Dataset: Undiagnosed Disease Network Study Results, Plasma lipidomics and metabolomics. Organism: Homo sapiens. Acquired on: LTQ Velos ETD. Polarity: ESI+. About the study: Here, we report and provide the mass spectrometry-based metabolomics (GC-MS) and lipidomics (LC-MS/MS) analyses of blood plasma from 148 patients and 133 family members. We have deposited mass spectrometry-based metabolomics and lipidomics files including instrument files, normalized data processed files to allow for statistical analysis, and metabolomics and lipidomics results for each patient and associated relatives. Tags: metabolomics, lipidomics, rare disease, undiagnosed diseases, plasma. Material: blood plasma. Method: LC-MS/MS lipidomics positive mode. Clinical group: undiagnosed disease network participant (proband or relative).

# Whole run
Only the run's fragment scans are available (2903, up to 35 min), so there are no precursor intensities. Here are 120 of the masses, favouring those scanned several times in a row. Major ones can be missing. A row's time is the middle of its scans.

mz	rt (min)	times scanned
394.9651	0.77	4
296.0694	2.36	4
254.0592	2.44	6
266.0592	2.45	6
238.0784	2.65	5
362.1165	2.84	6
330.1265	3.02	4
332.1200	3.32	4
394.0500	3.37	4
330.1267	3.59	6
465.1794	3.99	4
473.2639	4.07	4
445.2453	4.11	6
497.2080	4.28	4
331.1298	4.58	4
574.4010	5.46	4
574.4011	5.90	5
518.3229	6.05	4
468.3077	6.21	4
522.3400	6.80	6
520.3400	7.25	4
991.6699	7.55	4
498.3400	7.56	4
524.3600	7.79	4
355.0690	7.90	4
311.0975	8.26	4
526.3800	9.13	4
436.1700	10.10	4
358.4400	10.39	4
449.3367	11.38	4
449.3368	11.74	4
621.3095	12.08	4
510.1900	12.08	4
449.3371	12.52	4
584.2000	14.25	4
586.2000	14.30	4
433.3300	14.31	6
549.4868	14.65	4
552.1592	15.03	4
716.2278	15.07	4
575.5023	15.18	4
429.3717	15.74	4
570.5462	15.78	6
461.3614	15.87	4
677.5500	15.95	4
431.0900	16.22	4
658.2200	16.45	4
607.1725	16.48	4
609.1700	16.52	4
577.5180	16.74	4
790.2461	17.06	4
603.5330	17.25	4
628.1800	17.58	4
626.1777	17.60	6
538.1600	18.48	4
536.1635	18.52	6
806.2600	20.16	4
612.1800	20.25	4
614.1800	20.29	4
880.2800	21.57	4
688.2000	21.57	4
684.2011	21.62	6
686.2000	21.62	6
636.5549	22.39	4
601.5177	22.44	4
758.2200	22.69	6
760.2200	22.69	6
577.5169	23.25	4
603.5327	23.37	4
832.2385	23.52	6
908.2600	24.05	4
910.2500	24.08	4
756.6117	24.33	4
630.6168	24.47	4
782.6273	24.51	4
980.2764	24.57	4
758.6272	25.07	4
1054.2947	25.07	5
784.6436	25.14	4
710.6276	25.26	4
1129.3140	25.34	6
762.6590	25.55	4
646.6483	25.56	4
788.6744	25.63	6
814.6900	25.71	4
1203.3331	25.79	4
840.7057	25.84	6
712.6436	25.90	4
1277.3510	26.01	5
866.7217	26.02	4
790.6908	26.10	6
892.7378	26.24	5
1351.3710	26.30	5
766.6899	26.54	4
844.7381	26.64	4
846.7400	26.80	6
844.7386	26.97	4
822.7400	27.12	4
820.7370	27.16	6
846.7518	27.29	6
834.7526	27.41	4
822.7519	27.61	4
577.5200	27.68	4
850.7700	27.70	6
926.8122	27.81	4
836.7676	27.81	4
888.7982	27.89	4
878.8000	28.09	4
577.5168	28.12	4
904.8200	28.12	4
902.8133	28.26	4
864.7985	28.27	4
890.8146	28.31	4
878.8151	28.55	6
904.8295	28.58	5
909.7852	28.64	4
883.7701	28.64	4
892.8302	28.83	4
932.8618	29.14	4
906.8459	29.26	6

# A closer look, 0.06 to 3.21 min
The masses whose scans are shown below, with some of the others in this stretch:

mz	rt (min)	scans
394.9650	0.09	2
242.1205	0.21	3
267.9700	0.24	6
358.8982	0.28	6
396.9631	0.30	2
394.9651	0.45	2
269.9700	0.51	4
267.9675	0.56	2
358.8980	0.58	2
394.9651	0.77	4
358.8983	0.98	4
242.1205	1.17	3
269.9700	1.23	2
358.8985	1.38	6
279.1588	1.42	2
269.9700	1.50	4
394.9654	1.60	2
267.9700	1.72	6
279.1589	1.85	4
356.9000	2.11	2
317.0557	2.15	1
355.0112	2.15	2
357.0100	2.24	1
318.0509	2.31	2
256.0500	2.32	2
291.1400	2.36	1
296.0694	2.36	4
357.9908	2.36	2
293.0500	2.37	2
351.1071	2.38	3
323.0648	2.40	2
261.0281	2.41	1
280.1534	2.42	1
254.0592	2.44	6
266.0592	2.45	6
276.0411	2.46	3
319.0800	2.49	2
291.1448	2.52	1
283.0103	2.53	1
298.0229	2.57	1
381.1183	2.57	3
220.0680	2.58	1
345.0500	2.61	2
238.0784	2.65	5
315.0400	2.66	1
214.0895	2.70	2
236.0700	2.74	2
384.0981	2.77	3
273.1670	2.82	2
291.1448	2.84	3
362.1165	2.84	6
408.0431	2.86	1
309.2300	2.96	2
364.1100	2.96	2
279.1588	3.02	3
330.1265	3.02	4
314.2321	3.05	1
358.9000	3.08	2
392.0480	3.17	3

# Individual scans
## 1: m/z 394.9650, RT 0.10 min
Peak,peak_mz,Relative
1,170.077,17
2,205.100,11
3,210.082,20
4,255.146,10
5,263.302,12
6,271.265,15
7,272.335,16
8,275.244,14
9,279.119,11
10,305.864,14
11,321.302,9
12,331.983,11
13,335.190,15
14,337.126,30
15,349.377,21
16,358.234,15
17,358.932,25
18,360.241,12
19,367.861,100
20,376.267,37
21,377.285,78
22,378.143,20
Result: Reads as inorganic or metal-containing ion. A better scan would help confirm this. Estimated probability 0.78.

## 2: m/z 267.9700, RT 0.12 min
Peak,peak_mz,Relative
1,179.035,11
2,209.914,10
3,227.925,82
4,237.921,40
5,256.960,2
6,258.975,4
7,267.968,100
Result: Reads as inorganic or metal-containing ion. Estimated probability 0.80.

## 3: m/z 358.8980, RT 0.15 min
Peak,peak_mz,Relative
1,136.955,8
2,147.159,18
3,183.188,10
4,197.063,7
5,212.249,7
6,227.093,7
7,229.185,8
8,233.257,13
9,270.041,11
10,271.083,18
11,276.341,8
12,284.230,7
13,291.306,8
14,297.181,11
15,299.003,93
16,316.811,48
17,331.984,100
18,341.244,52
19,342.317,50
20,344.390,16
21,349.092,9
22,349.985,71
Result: Reads as inorganic or metal-containing ion. A better scan would help confirm this. Estimated probability 0.78.

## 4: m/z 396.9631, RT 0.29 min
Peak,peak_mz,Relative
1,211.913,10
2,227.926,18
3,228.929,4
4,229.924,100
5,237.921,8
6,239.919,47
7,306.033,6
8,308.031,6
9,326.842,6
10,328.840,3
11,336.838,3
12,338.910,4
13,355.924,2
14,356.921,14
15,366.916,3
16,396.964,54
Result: Reads as inorganic or metal-containing ion. Estimated probability 0.80.

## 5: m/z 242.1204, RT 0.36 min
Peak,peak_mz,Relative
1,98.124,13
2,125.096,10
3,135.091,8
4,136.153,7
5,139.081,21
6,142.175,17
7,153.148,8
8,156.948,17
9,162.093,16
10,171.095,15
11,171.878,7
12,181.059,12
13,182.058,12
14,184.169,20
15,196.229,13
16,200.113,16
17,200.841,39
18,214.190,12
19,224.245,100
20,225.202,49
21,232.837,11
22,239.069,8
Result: Fragments with one fitting formula: 125.096 C8H13O+.

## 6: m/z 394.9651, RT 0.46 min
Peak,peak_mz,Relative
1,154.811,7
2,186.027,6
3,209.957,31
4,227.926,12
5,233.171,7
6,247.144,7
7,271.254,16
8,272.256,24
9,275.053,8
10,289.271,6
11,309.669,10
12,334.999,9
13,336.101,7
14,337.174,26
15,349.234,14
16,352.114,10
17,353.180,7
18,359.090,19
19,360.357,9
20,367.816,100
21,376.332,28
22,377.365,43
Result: Reads as inorganic or metal-containing ion. A better scan would help confirm this. Estimated probability 0.78.

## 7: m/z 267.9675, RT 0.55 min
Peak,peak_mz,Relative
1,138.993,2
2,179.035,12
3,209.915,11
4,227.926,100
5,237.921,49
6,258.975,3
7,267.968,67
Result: Reads as inorganic or metal-containing ion. Estimated probability 0.80.

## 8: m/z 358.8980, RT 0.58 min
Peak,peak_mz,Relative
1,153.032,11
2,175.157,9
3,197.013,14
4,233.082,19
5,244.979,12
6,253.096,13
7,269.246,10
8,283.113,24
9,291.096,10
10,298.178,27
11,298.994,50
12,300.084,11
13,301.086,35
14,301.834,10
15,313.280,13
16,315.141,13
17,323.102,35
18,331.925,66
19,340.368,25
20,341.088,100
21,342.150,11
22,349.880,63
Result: Reads as inorganic or metal-containing ion. A better scan would help confirm this. Estimated probability 0.78.

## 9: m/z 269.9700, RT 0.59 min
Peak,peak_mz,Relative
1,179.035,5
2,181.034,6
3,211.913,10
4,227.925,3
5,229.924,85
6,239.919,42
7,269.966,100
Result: Reads as inorganic or metal-containing ion. Estimated probability 0.80.

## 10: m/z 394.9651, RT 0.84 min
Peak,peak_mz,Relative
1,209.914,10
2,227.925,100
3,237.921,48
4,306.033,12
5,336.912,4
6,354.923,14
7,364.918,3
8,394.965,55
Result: Reads as inorganic or metal-containing ion. Estimated probability 0.80.

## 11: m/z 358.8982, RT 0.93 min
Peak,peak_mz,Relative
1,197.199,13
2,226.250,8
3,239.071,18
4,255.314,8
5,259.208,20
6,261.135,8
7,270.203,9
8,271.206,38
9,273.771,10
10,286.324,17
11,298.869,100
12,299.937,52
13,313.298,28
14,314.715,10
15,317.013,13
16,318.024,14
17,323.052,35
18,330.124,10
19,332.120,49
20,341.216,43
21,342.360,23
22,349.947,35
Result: Reads as inorganic or metal-containing ion. A better scan would help confirm this. Estimated probability 0.78.

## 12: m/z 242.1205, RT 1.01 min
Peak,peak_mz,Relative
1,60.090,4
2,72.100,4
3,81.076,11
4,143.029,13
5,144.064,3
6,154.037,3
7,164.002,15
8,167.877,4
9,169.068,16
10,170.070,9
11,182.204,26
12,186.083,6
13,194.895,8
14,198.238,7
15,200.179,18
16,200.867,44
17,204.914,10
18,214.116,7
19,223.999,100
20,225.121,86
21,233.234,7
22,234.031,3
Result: Tentative composition C12H20NO2S+. A better scan would help confirm this. Much of the strong signal is not assigned to this ion.

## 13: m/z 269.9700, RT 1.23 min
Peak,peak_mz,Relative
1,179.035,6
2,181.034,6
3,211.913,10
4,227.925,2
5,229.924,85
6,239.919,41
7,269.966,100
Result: Reads as inorganic or metal-containing ion. Estimated probability 0.80.

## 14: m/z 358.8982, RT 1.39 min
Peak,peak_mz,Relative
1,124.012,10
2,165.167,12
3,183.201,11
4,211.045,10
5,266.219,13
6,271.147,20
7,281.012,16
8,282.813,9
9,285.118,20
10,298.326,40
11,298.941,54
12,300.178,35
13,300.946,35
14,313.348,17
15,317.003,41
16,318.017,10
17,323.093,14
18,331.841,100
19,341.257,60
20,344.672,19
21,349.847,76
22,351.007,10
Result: Reads as inorganic or metal-containing ion. A better scan would help confirm this. Estimated probability 0.78.

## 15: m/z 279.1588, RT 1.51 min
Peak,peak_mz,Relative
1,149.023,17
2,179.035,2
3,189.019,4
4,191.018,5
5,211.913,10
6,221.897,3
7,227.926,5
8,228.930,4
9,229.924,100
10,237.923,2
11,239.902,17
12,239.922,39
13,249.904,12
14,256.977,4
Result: Tentative composition C16H23O4+. Much of the strong signal is not assigned to this ion.

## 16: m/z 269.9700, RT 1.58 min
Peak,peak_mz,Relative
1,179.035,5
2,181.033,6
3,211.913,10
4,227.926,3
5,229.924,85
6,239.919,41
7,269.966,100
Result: Reads as inorganic or metal-containing ion. Estimated probability 0.80.

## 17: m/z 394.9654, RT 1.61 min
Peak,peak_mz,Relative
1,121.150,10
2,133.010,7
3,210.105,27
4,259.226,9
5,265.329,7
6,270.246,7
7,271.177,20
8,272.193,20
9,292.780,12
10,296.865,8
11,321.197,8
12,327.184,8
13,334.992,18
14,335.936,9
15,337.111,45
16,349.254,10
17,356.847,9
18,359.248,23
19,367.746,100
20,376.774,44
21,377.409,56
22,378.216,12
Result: Reads as inorganic or metal-containing ion. A better scan would help confirm this. Estimated probability 0.78.

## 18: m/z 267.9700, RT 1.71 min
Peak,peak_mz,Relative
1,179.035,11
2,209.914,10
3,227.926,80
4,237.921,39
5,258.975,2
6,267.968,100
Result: Reads as inorganic or metal-containing ion. Estimated probability 0.80.

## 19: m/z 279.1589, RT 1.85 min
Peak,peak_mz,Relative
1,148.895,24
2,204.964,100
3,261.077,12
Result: Tentative composition C16H23O4+. A better scan would help confirm this. Much of the strong signal is not assigned to this ion.

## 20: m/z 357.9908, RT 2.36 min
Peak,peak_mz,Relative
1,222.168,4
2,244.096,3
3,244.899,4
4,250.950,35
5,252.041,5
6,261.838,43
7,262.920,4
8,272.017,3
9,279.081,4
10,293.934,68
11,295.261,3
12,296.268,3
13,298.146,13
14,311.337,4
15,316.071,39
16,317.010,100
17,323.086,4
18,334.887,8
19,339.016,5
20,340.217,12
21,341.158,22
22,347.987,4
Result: Reads as iron adduct ion (FeC16H13NO3Cl+). A better scan would help confirm this. Estimated probability 0.79.

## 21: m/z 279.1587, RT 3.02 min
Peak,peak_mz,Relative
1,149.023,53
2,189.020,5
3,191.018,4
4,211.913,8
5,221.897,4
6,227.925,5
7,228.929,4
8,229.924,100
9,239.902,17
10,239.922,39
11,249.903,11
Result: Tentative composition C16H23O4+. Much of the strong signal is not assigned to this ion.

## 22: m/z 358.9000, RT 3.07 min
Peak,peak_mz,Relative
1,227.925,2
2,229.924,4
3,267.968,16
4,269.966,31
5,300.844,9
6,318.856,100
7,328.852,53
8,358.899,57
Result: Reads as inorganic or metal-containing ion. Estimated probability 0.80.

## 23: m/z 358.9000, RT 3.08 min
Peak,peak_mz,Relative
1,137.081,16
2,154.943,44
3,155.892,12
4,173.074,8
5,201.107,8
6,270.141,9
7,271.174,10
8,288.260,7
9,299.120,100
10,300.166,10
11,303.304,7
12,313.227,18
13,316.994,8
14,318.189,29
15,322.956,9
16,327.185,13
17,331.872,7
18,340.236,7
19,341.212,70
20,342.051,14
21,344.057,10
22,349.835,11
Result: Reads as inorganic or metal-containing ion. A better scan would help confirm this. Estimated probability 0.78.

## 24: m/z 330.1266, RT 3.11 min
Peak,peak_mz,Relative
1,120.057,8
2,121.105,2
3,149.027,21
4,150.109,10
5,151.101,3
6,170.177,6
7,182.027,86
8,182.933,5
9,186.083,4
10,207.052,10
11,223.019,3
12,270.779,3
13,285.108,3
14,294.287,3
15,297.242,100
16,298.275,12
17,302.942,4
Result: Composition C17H20N3O2S+; not identified further. A better scan would help confirm this.

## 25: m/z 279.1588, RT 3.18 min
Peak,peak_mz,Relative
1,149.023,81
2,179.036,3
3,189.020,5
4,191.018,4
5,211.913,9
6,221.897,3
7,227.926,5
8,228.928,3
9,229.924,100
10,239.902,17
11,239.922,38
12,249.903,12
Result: Tentative composition C16H23O4+.

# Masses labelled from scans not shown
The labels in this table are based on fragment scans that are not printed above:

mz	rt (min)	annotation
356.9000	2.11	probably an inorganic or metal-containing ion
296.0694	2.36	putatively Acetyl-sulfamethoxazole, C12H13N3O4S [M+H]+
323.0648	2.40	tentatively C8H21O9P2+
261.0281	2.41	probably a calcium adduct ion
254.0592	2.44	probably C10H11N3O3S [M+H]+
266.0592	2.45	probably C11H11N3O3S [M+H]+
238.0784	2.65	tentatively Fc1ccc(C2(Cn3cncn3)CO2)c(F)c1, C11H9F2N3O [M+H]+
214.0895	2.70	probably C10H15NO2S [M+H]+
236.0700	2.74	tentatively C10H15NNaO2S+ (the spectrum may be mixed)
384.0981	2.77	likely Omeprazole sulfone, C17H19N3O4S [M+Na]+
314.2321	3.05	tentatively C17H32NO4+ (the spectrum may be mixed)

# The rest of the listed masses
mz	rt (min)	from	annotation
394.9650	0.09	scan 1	probably an inorganic or metal-containing ion
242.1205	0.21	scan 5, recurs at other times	unlabelled (perhaps background, or a peak's tail)
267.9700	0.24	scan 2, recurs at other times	probably an inorganic or metal-containing ion (perhaps background, or a peak's tail)
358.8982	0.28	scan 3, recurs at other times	probably an inorganic or metal-containing ion (perhaps background, or a peak's tail)
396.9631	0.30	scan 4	probably an inorganic or metal-containing ion
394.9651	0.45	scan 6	probably an inorganic or metal-containing ion
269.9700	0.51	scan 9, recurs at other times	probably an inorganic or metal-containing ion (perhaps background, or a peak's tail)
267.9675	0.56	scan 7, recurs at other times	probably an inorganic or metal-containing ion (perhaps background, or a peak's tail)
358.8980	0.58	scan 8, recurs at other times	probably an inorganic or metal-containing ion (perhaps background, or a peak's tail)
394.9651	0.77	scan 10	probably an inorganic or metal-containing ion
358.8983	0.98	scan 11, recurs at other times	probably an inorganic or metal-containing ion (perhaps background, or a peak's tail)
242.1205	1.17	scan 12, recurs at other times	tentatively C12H20NO2S+ (the spectrum may be mixed) (perhaps background, or a peak's tail)
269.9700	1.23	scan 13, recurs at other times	probably an inorganic or metal-containing ion (perhaps background, or a peak's tail)
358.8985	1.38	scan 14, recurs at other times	probably an inorganic or metal-containing ion (perhaps background, or a peak's tail)
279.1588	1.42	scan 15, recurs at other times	tentatively C16H23O4+ (the spectrum may be mixed) (perhaps background, or a peak's tail)
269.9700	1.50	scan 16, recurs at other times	probably an inorganic or metal-containing ion (perhaps background, or a peak's tail)
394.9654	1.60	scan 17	probably an inorganic or metal-containing ion
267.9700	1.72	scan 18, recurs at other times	probably an inorganic or metal-containing ion (perhaps background, or a peak's tail)
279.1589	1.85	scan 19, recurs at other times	tentatively C16H23O4+ (the spectrum may be mixed) (perhaps background, or a peak's tail)
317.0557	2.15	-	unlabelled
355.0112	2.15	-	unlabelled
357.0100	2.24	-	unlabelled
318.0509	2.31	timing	probably [M+Na]+ of the molecule that gives 296.0694 (putatively Acetyl-sulfamethoxazole)
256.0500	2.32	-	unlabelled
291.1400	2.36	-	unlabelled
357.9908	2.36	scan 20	probably an iron adduct ion
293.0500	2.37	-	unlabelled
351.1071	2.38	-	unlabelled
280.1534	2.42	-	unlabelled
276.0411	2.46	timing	probably [M+Na]+ of the molecule that gives 254.0592 (C10H11N3O3S)
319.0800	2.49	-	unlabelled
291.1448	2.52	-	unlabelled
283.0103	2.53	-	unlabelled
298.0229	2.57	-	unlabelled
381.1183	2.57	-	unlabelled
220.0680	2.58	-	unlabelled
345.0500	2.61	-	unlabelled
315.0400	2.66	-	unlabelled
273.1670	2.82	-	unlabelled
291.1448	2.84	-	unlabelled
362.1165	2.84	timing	probably [M+H]+ of the molecule that gives 384.0981 (likely Omeprazole sulfone)
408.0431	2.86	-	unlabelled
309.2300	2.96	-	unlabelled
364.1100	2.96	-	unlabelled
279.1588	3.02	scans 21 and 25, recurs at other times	tentatively C16H23O4+ (the spectrum may be mixed) (perhaps background, or a peak's tail)
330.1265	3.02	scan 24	probably C17H20N3O2S+
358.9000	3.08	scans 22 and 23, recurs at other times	probably an inorganic or metal-containing ion (perhaps background, or a peak's tail)
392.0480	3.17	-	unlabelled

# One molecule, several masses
- At 2.36 min, 2 masses probably come from one molecule, putatively Acetyl-sulfamethoxazole (C12H13N3O4S): 296.0694 [M+H]+ and 318.0509 [M+Na]+.
- At 2.44 min, 2 masses probably come from one molecule, C10H11N3O3S: 254.0592 [M+H]+ and 276.0411 [M+Na]+.
- At 2.77 min, 2 masses probably come from one molecule, likely Omeprazole sulfone (C17H19N3O4S): 384.0981 [M+Na]+ and 362.1165 [M+H]+.